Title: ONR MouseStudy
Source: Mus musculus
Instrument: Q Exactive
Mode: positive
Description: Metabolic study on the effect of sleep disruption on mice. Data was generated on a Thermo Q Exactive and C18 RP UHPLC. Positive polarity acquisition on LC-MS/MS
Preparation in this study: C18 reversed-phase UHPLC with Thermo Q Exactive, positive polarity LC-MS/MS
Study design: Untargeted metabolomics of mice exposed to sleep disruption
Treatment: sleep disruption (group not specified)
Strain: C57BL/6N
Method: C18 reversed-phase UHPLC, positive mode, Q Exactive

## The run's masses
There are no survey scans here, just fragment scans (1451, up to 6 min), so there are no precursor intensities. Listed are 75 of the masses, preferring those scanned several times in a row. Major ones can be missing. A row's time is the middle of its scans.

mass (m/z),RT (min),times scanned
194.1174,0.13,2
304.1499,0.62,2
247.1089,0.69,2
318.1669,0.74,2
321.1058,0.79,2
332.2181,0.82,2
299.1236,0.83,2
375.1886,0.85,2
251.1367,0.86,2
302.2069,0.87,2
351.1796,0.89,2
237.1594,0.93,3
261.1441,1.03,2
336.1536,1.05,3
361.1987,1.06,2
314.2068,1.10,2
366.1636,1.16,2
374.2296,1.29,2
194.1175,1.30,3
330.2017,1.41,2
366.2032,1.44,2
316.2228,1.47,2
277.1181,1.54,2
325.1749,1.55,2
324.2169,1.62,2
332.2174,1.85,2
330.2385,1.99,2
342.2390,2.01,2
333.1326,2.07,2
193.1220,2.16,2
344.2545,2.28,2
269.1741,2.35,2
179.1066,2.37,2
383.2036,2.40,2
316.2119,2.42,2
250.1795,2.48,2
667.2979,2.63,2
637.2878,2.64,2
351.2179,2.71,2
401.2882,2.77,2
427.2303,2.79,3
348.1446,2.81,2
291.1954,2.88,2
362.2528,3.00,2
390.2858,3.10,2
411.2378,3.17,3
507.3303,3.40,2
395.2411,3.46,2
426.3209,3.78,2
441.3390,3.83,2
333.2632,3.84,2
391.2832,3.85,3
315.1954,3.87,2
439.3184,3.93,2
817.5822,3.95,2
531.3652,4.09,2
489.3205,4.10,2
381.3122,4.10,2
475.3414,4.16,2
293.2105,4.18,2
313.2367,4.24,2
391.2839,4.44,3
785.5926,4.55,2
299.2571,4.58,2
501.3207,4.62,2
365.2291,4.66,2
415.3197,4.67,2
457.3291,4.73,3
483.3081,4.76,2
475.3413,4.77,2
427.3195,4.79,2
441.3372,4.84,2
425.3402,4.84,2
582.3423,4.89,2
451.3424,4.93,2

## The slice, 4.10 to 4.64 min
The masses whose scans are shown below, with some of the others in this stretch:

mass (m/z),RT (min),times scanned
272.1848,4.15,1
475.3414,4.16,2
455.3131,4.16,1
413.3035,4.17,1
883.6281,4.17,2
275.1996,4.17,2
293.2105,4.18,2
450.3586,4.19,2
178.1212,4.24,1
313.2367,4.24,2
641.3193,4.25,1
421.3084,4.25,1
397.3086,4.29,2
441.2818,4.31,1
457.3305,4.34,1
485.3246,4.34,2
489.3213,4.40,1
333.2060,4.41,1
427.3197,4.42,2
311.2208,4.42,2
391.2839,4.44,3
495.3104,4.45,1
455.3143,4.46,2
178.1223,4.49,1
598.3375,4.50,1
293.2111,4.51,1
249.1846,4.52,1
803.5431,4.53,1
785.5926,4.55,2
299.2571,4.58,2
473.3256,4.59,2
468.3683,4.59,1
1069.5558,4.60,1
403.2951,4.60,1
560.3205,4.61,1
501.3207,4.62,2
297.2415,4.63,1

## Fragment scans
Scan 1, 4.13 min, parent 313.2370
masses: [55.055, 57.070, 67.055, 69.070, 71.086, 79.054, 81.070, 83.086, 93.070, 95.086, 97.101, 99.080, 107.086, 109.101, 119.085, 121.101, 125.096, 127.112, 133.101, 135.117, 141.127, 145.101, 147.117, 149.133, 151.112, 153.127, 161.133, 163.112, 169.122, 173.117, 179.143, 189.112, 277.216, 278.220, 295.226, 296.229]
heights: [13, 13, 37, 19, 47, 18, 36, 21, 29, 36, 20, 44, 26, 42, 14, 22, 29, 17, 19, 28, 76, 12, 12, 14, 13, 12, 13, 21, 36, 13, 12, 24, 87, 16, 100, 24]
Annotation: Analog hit: FA 18:2;O | [M+H]+ | delta +15.9949 | +O. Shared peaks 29, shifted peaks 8. Ion C18H33O4+, neutral C18H32O4. The formula is firmer than the structure.
Peak formulas, by exact mass:
295.226: C18H31O3+ loss of H2O
277.216: C18H29O2+ loss of 2 H2O
179.143: C12H19O+ loss of C6H14O3
169.122: C10H17O2+ loss of C8H16O2
163.112: C11H15O+
161.133: C12H17+
153.127: C10H17O+ loss of C8H16O3
151.112: C10H15O+ loss of C8H18O3
149.133: C11H17+ loss of C7H16O4
147.117: C11H15+
145.101: C11H13+
135.117: C10H15+ loss of C8H18O4
127.112: C8H15O+ loss of C10H18O3
125.096: C8H13O+ loss of C10H20O3
119.085: C9H11+
109.101: C8H13+
107.086: C8H11+
99.080: C6H11O+
97.101: C7H13+
95.086: C7H11+
93.070: C7H9+
83.086: C6H11+
81.070: C6H9+
79.054: C6H7+
71.086: C5H11+
69.070: C5H9+
67.055: C5H7+
57.070: C4H9+
55.055: C4H7+

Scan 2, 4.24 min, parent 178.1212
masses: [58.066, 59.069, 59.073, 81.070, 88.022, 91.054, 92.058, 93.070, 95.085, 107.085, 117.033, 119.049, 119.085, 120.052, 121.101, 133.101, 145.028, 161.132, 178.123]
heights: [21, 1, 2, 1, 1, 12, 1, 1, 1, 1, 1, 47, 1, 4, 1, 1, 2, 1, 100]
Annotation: Ion formula C11H16NO+; adduct and structure open. Confidence 1.00. Class: Benzene and substituted derivatives.
Peak formulas, by exact mass:
178.123: C11H16NO+ precursor
119.049: C8H7O+ loss of C3H9N
91.054: C7H7+ loss of C4H9NO
58.066: C3H8N+ loss of C8H8O
Chance of each structure for C11H16NO [M]+:
(3-formylphenyl)methyl-trimethylazanium, C[N+](C)(C)Cc1cccc(C=O)c1: 0.34
(2-formylphenyl)methyl-trimethylazanium, C[N+](C)(C)Cc1ccccc1C=O: 0.27
trimethyl(phenacyl)azanium, C[N+](C)(C)CC(=O)c1ccccc1: 0.16
(4-formylphenyl)methyl-trimethylazanium, C[N+](C)(C)Cc1ccc(C=O)cc1: 0.04
other: 0.19

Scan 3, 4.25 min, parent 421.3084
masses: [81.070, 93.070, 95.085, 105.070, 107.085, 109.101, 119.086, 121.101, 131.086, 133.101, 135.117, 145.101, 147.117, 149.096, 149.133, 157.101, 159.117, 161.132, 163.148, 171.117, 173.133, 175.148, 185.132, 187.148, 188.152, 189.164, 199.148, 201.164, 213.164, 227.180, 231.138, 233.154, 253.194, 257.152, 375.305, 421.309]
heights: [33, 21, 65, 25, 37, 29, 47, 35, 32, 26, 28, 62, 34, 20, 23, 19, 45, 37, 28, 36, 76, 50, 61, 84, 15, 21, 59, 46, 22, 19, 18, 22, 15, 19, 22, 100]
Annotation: Ion formula C29H41O2+; adduct and structure open. Confidence 0.99.
Peak formulas, by exact mass:
421.309: C29H41O2+ precursor
375.305: C28H39+ loss of CH2O2
257.152: C17H21O2+ loss of C12H20
253.194: C19H25+ loss of C10H16O2
233.154: C15H21O2+ loss of C14H20
231.138: C15H19O2+ loss of C14H22
227.180: C17H23+ loss of C12H18O2
213.164: C16H21+
201.164: C15H21+
199.148: C15H19+
189.164: C14H21+
187.148: C14H19+
185.132: C14H17+
175.148: C13H19+
173.133: C13H17+
171.117: C13H15+
163.148: C12H19+
161.132: C12H17+
159.117: C12H15+
157.101: C12H13+
149.133: C11H17+
149.096: C10H13O+
147.117: C11H15+
145.101: C11H13+
135.117: C10H15+
131.086: C10H11+
119.086: C9H11+
109.101: C8H13+
107.085: C8H11+
105.070: C8H9+
95.085: C7H11+
93.070: C7H9+
81.070: C6H9+

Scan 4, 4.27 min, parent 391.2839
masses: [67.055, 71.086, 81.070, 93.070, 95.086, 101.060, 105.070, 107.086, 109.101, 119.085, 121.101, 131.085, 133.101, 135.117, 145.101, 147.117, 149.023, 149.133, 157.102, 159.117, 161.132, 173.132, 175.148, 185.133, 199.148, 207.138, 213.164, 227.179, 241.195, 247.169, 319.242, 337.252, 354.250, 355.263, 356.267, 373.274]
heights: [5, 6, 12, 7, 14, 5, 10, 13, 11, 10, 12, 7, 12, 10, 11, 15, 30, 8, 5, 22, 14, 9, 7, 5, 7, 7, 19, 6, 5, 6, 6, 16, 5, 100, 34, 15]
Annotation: Ion formula C24H39O4+; adduct and structure open. Confidence 1.00. Class: Steroids and steroid derivatives.
Peak formulas, by exact mass:
373.274: C24H37O3+ loss of H2O
355.263: C24H35O2+ loss of 2 H2O
337.252: C24H33O+ loss of 3 H2O
319.242: C24H31+
247.169: C16H23O2+ loss of C8H16O2
241.195: C18H25+ loss of C6H14O4
227.179: C17H23+ loss of C7H16O4
213.164: C16H21+ loss of C8H18O4
207.138: C13H19O2+ loss of C11H20O2
199.148: C15H19+ loss of C9H20O4
185.133: C14H17+
175.148: C13H19+
173.132: C13H17+
161.132: C12H17+
159.117: C12H15+
157.102: C12H13+
149.133: C11H17+
149.023: C8H5O3+
147.117: C11H15+
145.101: C11H13+
135.117: C10H15+
131.085: C10H11+
119.085: C9H11+
109.101: C8H13+
107.086: C8H11+
105.070: C8H9+
101.060: C5H9O2+
95.086: C7H11+
93.070: C7H9+
81.070: C6H9+
71.086: C5H11+
67.055: C5H7+
Chance of each structure for C24H38O4 [M+H]+:
CC(CCC(=O)O)C1CCC2C3CC(=O)C4CC(O)CCC4(C)C3CCC12C: 0.11
3beta-Hydroxy-11-oxo-5beta-cholan-24-oic Acid, CC(CCC(=O)O)C1CCC2C3CCC4CC(O)CCC4(C)C3C(=O)CC12C: 0.06
3beta,7beta-Dihydroxychol-5-en-24-oic Acid, CC(CCC(=O)O)C1CCC2C3C(O)C=C4CC(O)CCC4(C)C3CCC12C: 0.06
3alpha,12beta-Dihydroxy-5beta-chol-9(11)-en-24-oic Acid, CC(CCC(=O)O)C1CCC2C3CCC4CC(O)CCC4(C)C3=CC(O)C12C: 0.05
CC(CCC(=O)O)C1CCC2C3C4OC4C4CC(O)CCC4(C)C3CCC12C: 0.03
other: 0.69

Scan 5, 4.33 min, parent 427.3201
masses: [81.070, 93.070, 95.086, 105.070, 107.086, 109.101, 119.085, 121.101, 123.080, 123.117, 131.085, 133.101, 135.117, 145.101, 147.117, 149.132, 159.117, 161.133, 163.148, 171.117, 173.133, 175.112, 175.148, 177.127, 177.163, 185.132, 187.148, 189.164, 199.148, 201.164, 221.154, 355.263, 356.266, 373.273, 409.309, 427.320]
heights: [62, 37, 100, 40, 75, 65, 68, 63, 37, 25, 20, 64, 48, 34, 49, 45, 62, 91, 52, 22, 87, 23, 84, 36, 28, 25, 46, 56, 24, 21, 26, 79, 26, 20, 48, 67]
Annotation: Ion formula C28H43O3+; adduct and structure open. Confidence 1.00.
Peak formulas, by exact mass:
427.320: C28H43O3+ precursor
409.309: C28H41O2+ loss of H2O
373.273: C24H37O3+ loss of C4H6
355.263: C24H35O2+ loss of C4H8O
221.154: C14H21O2+
201.164: C15H21+
199.148: C15H19+
189.164: C14H21+
187.148: C14H19+
185.132: C14H17+
177.163: C13H21+
177.127: C12H17O+
175.148: C13H19+
175.112: C12H15O+
173.133: C13H17+
171.117: C13H15+
163.148: C12H19+
161.133: C12H17+
159.117: C12H15+
149.132: C11H17+
147.117: C11H15+
145.101: C11H13+
135.117: C10H15+
131.085: C10H11+
123.117: C9H15+
123.080: C8H11O+
119.085: C9H11+
109.101: C8H13+
107.086: C8H11+
105.070: C8H9+
95.086: C7H11+
93.070: C7H9+
81.070: C6H9+

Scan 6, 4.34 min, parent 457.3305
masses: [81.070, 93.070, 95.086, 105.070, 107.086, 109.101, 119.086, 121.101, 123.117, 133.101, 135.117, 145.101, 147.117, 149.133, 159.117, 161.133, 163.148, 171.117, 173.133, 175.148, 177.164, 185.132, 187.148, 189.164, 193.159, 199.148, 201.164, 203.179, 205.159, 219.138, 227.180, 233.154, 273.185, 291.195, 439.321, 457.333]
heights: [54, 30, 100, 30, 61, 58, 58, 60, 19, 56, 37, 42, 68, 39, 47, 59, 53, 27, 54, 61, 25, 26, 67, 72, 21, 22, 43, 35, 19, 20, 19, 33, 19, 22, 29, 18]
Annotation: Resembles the [M+H]+ spectrum of Platanic acid (CC(=O)C1CCC2(C(=O)O)CCC3(C)C(CCC4C5(C)CCC(O)C(C)(C)C5CCC43C)C12, m/z 459.3469); the precursor differs by -H2. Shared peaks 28, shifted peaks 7. Ion C29H45O4+, neutral C29H44O4. Likely change: two fewer hydrogens (one more ring or double bond). The link is tentative.
Peak formulas, by exact mass:
457.333: C29H45O4+ precursor
439.321: C29H43O3+ loss of H2O
233.154: C15H21O2+
219.138: C14H19O2+
205.159: C14H21O+
203.179: C15H23+
201.164: C15H21+
199.148: C15H19+
189.164: C14H21+
187.148: C14H19+
185.132: C14H17+
177.164: C13H21+
175.148: C13H19+
173.133: C13H17+
171.117: C13H15+
163.148: C12H19+
161.133: C12H17+
159.117: C12H15+
149.133: C11H17+
147.117: C11H15+
145.101: C11H13+
135.117: C10H15+
123.117: C9H15+
119.086: C9H11+
109.101: C8H13+
107.086: C8H11+
105.070: C8H9+
95.086: C7H11+
93.070: C7H9+
81.070: C6H9+

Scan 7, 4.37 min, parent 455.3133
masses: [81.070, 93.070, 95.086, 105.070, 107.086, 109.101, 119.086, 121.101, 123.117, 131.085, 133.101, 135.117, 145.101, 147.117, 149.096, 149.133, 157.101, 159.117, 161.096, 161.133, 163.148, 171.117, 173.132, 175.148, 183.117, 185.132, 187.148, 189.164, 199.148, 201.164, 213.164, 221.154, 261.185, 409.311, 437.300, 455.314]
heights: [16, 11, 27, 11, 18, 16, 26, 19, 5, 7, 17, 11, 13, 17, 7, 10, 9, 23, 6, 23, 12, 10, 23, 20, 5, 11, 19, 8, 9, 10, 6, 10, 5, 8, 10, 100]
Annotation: Ion formula C29H43O4+; adduct and structure open. Confidence 1.00.
Peak formulas, by exact mass:
455.314: C29H43O4+ precursor
409.311: C28H41O2+ loss of CH2O2
261.185: C17H25O2+ loss of C12H18O2
221.154: C14H21O2+
213.164: C16H21+
201.164: C15H21+
199.148: C15H19+
189.164: C14H21+
187.148: C14H19+
185.132: C14H17+
183.117: C14H15+
175.148: C13H19+
173.132: C13H17+
171.117: C13H15+
163.148: C12H19+
161.133: C12H17+
161.096: C11H13O+
159.117: C12H15+
157.101: C12H13+
149.133: C11H17+
149.096: C10H13O+
147.117: C11H15+
145.101: C11H13+
135.117: C10H15+
131.085: C10H11+
123.117: C9H15+
119.086: C9H11+
109.101: C8H13+
107.086: C8H11+
105.070: C8H9+
95.086: C7H11+
93.070: C7H9+
81.070: C6H9+

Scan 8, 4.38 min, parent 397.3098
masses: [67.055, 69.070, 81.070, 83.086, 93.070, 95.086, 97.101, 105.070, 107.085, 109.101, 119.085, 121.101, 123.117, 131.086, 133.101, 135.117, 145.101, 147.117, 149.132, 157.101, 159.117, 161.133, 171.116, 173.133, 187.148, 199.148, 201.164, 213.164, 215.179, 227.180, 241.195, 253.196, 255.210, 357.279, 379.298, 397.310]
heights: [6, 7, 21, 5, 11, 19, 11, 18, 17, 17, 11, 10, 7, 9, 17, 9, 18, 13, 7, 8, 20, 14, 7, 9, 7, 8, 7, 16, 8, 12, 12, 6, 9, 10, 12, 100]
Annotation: Ion formula C27H41O2+; adduct and structure open. Confidence 1.00. Class: Steroids and steroid derivatives.
Peak formulas, by exact mass:
397.310: C27H41O2+ precursor
379.298: C27H39O+ loss of H2O
357.279: C24H37O2+ loss of C3H4
255.210: C19H27+ loss of C8H14O2
253.196: C19H25+ loss of C8H16O2
241.195: C18H25+ loss of C9H16O2
227.180: C17H23+ loss of C10H18O2
215.179: C16H23+ loss of C11H18O2
213.164: C16H21+ loss of C11H20O2
201.164: C15H21+ loss of C12H20O2
199.148: C15H19+ loss of C12H22O2
187.148: C14H19+
173.133: C13H17+
171.116: C13H15+
161.133: C12H17+
159.117: C12H15+
157.101: C12H13+
149.132: C11H17+
147.117: C11H15+
145.101: C11H13+
135.117: C10H15+
131.086: C10H11+
123.117: C9H15+
119.085: C9H11+
109.101: C8H13+
107.085: C8H11+
105.070: C8H9+
97.101: C7H13+
95.086: C7H11+
93.070: C7H9+
83.086: C6H11+
81.070: C6H9+
69.070: C5H9+
67.055: C5H7+

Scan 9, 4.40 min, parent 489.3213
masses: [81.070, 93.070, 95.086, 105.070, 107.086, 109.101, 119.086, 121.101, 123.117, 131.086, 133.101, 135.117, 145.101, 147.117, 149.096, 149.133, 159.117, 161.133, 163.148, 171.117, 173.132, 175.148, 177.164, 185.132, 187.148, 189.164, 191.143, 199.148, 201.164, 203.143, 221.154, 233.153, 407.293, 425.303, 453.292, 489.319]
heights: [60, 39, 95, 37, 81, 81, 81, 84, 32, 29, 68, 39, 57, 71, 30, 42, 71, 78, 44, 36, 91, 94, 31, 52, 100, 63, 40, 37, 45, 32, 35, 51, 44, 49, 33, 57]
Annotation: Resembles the [M+H]+ spectrum of ilexgeninA (CC1CCC2(C(=O)O)CCC3(C)C(=CCC4C5(C)CCC(O)C(C)(C(=O)O)C5CCC43C)C2C1(C)O, m/z 503.3367); the precursor differs by -CH2. (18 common, 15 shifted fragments) Likely C29H44O6, observed as [M+H]+. The formula is firmer than the structure.
Peak formulas, by exact mass:
489.319: C29H45O6+ precursor
425.303: C28H41O3+ loss of CH2O2 + H2O
407.293: C28H39O2+
233.153: C15H21O2+
221.154: C14H21O2+
201.164: C15H21+
199.148: C15H19+
189.164: C14H21+
187.148: C14H19+
185.132: C14H17+
177.164: C13H21+
175.148: C13H19+
173.132: C13H17+
171.117: C13H15+
163.148: C12H19+
161.133: C12H17+
159.117: C12H15+
149.133: C11H17+
147.117: C11H15+
145.101: C11H13+
135.117: C10H15+
131.086: C10H11+
119.086: C9H11+
109.101: C8H13+
107.086: C8H11+
105.070: C8H9+
95.086: C7H11+
93.070: C7H9+
81.070: C6H9+

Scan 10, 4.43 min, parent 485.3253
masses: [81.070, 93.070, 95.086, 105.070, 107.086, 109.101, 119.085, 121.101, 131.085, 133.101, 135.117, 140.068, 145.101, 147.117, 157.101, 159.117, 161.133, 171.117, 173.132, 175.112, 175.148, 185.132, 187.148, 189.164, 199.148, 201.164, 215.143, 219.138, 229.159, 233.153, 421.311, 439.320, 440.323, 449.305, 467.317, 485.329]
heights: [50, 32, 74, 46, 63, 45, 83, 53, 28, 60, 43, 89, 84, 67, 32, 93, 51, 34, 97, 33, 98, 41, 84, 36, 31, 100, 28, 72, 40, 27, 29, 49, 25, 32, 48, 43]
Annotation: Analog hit: Asiatic Acid | CC1CCC2(C(=O)O)CCC3(C)C(=CCC4C5(C)CC(O)C(O)C(C)(CO)C5CCC43C)C2C1C | [M+H-H2O]+ | delta +13.9793 | +O -H2. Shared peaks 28, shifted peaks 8. That gives C30H45O5+. Likely change: CH2 oxidized to a carbonyl. Treat the relationship as a lead only.
Peak formulas, by exact mass:
485.329: C30H45O5+ precursor
467.317: C30H43O4+ loss of H2O
449.305: C30H41O3+ loss of 2 H2O
439.320: C29H43O3+ loss of CH2O2
421.311: C29H41O2+ loss of CH2O2 + H2O
233.153: C15H21O2+
229.159: C16H21O+
219.138: C14H19O2+
215.143: C15H19O+
201.164: C15H21+
199.148: C15H19+
189.164: C14H21+
187.148: C14H19+
175.148: C13H19+
175.112: C12H15O+
173.132: C13H17+
171.117: C13H15+
161.133: C12H17+
159.117: C12H15+
157.101: C12H13+
147.117: C11H15+
145.101: C11H13+
135.117: C10H15+
131.085: C10H11+
119.085: C9H11+
109.101: C8H13+
107.086: C8H11+
105.070: C8H9+
95.086: C7H11+
93.070: C7H9+
81.070: C6H9+

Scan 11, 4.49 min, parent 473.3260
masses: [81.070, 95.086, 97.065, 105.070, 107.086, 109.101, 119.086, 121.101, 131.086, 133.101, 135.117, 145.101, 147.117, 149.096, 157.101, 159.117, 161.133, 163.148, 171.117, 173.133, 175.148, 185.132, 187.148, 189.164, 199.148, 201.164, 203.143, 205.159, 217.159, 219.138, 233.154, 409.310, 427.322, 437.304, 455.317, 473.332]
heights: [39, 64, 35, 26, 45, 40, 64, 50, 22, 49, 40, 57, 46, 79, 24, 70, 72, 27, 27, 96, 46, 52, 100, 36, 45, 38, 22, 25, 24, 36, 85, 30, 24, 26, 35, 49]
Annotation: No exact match. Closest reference: Platanic acid, CC(=O)C1CCC2(C(=O)O)CCC3(C)C(CCC4C5(C)CCC(O)C(C)(C)C5CCC43C)C12 ([M+H]+ 459.3469), shifted by +13.9793 (+O -H2). (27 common, 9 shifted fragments) Likely C29H44O5, observed as [M+H]+. Most simply CH2 oxidized to a carbonyl, position undetermined. The formula is firmer than the structure.
Peak formulas, by exact mass:
455.317: C29H43O4+ loss of H2O
437.304: C29H41O3+ loss of 2 H2O
427.322: C28H43O3+ loss of CH2O2
409.310: C28H41O2+ loss of CH2O2 + H2O
233.154: C15H21O2+
219.138: C14H19O2+
217.159: C15H21O+
205.159: C14H21O+
203.143: C14H19O+
201.164: C15H21+
189.164: C14H21+
187.148: C14H19+
185.132: C14H17+
175.148: C13H19+
173.133: C13H17+
171.117: C13H15+
163.148: C12H19+
161.133: C12H17+
159.117: C12H15+
149.096: C10H13O+
147.117: C11H15+
145.101: C11H13+
135.117: C10H15+
131.086: C10H11+
119.086: C9H11+
109.101: C8H13+
107.086: C8H11+
105.070: C8H9+
95.086: C7H11+
81.070: C6H9+

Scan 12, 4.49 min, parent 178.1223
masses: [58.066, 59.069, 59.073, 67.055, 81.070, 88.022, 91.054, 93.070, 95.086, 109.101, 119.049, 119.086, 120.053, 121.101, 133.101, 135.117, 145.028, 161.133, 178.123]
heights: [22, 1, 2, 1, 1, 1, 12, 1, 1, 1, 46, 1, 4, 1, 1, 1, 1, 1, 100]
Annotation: Ion formula C11H16NO+; adduct and structure open. Confidence 1.00. Class: Benzene and substituted derivatives.
Peak formulas, by exact mass:
178.123: C11H16NO+ precursor
119.049: C8H7O+ loss of C3H9N
91.054: C7H7+ loss of C4H9NO
58.066: C3H8N+ loss of C8H8O
Chance of each structure for C11H16NO [M]+:
(3-formylphenyl)methyl-trimethylazanium, C[N+](C)(C)Cc1cccc(C=O)c1: 0.34
(2-formylphenyl)methyl-trimethylazanium, C[N+](C)(C)Cc1ccccc1C=O: 0.27
trimethyl(phenacyl)azanium, C[N+](C)(C)CC(=O)c1ccccc1: 0.16
(4-formylphenyl)methyl-trimethylazanium, C[N+](C)(C)Cc1ccc(C=O)cc1: 0.04
other: 0.19

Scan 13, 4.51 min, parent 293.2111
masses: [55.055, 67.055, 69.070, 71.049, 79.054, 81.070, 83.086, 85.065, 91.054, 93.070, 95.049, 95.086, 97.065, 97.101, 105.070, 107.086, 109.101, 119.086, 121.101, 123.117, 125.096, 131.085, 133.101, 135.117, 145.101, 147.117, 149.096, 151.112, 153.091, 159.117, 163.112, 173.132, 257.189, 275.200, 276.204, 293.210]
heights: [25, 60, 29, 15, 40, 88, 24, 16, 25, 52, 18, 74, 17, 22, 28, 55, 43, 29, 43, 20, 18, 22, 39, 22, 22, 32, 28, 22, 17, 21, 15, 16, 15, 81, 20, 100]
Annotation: Ion formula C18H29O3+; adduct and structure open. Confidence 1.00.
Peak formulas, by exact mass:
293.210: C18H29O3+ precursor
275.200: C18H27O2+ loss of H2O
257.189: C18H25O+ loss of 2 H2O
173.132: C13H17+ loss of C5H12O3
163.112: C11H15O+ loss of C7H14O2
159.117: C12H15+ loss of C6H14O3
153.091: C9H13O2+ loss of C9H16O
151.112: C10H15O+ loss of C8H14O2
149.096: C10H13O+ loss of C8H16O2
147.117: C11H15+ loss of C7H14O3
145.101: C11H13+ loss of C7H16O3
135.117: C10H15+ loss of C8H14O3
131.085: C10H11+ loss of C8H18O3
125.096: C8H13O+ loss of C10H16O2
123.117: C9H15+ loss of C9H14O3
119.086: C9H11+ loss of C9H18O3
109.101: C8H13+ loss of C10H16O3
107.086: C8H11+ loss of C10H18O3
105.070: C8H9+ loss of C10H20O3
97.101: C7H13+ loss of C11H16O3
97.065: C6H9O+ loss of C12H20O2
95.086: C7H11+ loss of C11H18O3
95.049: C6H7O+ loss of C12H22O2
93.070: C7H9+
91.054: C7H7+
85.065: C5H9O+
83.086: C6H11+
81.070: C6H9+
79.054: C6H7+
71.049: C4H7O+
69.070: C5H9+
67.055: C5H7+
55.055: C4H7+

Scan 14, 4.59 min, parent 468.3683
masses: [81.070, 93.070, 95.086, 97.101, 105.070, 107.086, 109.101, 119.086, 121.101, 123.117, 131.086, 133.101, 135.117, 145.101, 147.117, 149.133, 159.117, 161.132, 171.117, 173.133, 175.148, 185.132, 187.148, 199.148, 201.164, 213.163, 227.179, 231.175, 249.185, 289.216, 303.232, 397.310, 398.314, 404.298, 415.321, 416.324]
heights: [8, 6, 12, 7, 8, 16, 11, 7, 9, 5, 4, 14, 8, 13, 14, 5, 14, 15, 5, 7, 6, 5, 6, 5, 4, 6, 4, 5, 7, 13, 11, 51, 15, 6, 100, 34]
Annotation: [M+NH4]+ of C27H46O5, probably trihydroxycholestanoic acid, CC(CCCC(C)C1CCC2C3C(O)CC4CC(O)CCC4(C)C3CC(O)C12C)C(=O)O. Confidence 0.76. Class: Steroids and steroid derivatives.
Peak formulas, by exact mass:
415.321: C27H43O3+ loss of 2 H2O + NH3
397.310: C27H41O2+
249.185: C16H25O2+
231.175: C16H23O+
227.179: C17H23+
213.163: C16H21+
201.164: C15H21+
199.148: C15H19+
187.148: C14H19+
185.132: C14H17+
175.148: C13H19+
173.133: C13H17+
171.117: C13H15+
161.132: C12H17+
159.117: C12H15+
149.133: C11H17+
147.117: C11H15+
145.101: C11H13+
135.117: C10H15+
131.086: C10H11+
123.117: C9H15+
119.086: C9H11+
109.101: C8H13+
107.086: C8H11+
105.070: C8H9+
97.101: C7H13+
95.086: C7H11+
93.070: C7H9+
81.070: C6H9+
Chance of each structure for C27H46O5 [M+NH4]+:
trihydroxycholestanoic acid, CC(CCCC(C)C1CCC2C3C(O)CC4CC(O)CCC4(C)C3CC(O)C12C)C(=O)O: 0.76
CC(CCCC(C)C1CC(O)C2C3C(O)CC4CC(O)CCC4(C)C3CCC12C)C(=O)O: 0.03
other: 0.21

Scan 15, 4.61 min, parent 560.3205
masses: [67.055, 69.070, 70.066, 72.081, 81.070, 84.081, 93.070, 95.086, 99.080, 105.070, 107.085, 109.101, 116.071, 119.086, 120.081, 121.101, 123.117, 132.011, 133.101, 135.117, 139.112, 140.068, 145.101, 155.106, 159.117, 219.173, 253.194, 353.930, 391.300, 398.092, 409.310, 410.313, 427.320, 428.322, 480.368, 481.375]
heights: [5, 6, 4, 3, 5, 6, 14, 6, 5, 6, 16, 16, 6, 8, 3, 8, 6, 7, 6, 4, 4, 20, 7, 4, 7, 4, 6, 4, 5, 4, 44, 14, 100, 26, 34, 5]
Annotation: Ion formula C28H50NO8S+; adduct and structure open.

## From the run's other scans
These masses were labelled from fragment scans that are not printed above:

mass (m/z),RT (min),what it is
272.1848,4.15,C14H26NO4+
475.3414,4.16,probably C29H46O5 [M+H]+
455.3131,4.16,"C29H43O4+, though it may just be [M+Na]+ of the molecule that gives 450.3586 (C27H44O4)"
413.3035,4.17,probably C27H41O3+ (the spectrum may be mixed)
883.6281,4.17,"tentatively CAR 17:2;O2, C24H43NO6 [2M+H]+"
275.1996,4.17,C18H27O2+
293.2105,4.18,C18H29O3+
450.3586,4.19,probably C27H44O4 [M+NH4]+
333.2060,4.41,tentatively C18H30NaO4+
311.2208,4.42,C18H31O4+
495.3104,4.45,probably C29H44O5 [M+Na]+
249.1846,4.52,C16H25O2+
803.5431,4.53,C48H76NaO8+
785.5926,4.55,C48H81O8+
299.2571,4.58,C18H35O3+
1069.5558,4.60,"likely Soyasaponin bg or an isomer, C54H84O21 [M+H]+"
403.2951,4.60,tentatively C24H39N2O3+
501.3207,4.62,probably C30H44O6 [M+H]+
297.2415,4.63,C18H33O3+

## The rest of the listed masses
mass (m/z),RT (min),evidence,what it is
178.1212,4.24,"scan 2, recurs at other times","C11H16NO+ (perhaps background, or a peak's tail)"
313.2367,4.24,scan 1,probably C18H32O4 [M+H]+
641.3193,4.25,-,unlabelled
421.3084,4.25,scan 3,C29H41O2+
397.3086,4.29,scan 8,C27H41O2+
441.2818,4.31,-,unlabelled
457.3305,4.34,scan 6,probably C29H44O4 [M+H]+
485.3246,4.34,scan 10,C30H45O5+
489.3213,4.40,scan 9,probably C29H44O6 [M+H]+
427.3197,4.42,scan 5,C28H43O3+
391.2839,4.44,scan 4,C24H39O4+
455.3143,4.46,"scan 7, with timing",probably [M+H-H2O]+ of the molecule that gives 495.3104 (C29H44O5)
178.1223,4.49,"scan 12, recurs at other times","C11H16NO+ (perhaps background, or a peak's tail)"
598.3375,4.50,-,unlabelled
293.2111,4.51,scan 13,C18H29O3+
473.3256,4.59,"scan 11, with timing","probably C29H44O5 [M+H]+, though it may just be [M+Na]+ of the molecule that gives 468.3683 (likely trihydroxycholestanoic acid)"
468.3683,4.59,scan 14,"likely trihydroxycholestanoic acid, C27H46O5 [M+NH4]+"
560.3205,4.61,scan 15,probably C28H50NO8S+

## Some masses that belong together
- At 4.45 min, 2 masses probably come from one molecule, C29H44O5: 495.3104 [M+Na]+ and 455.3143 [M+H-H2O]+.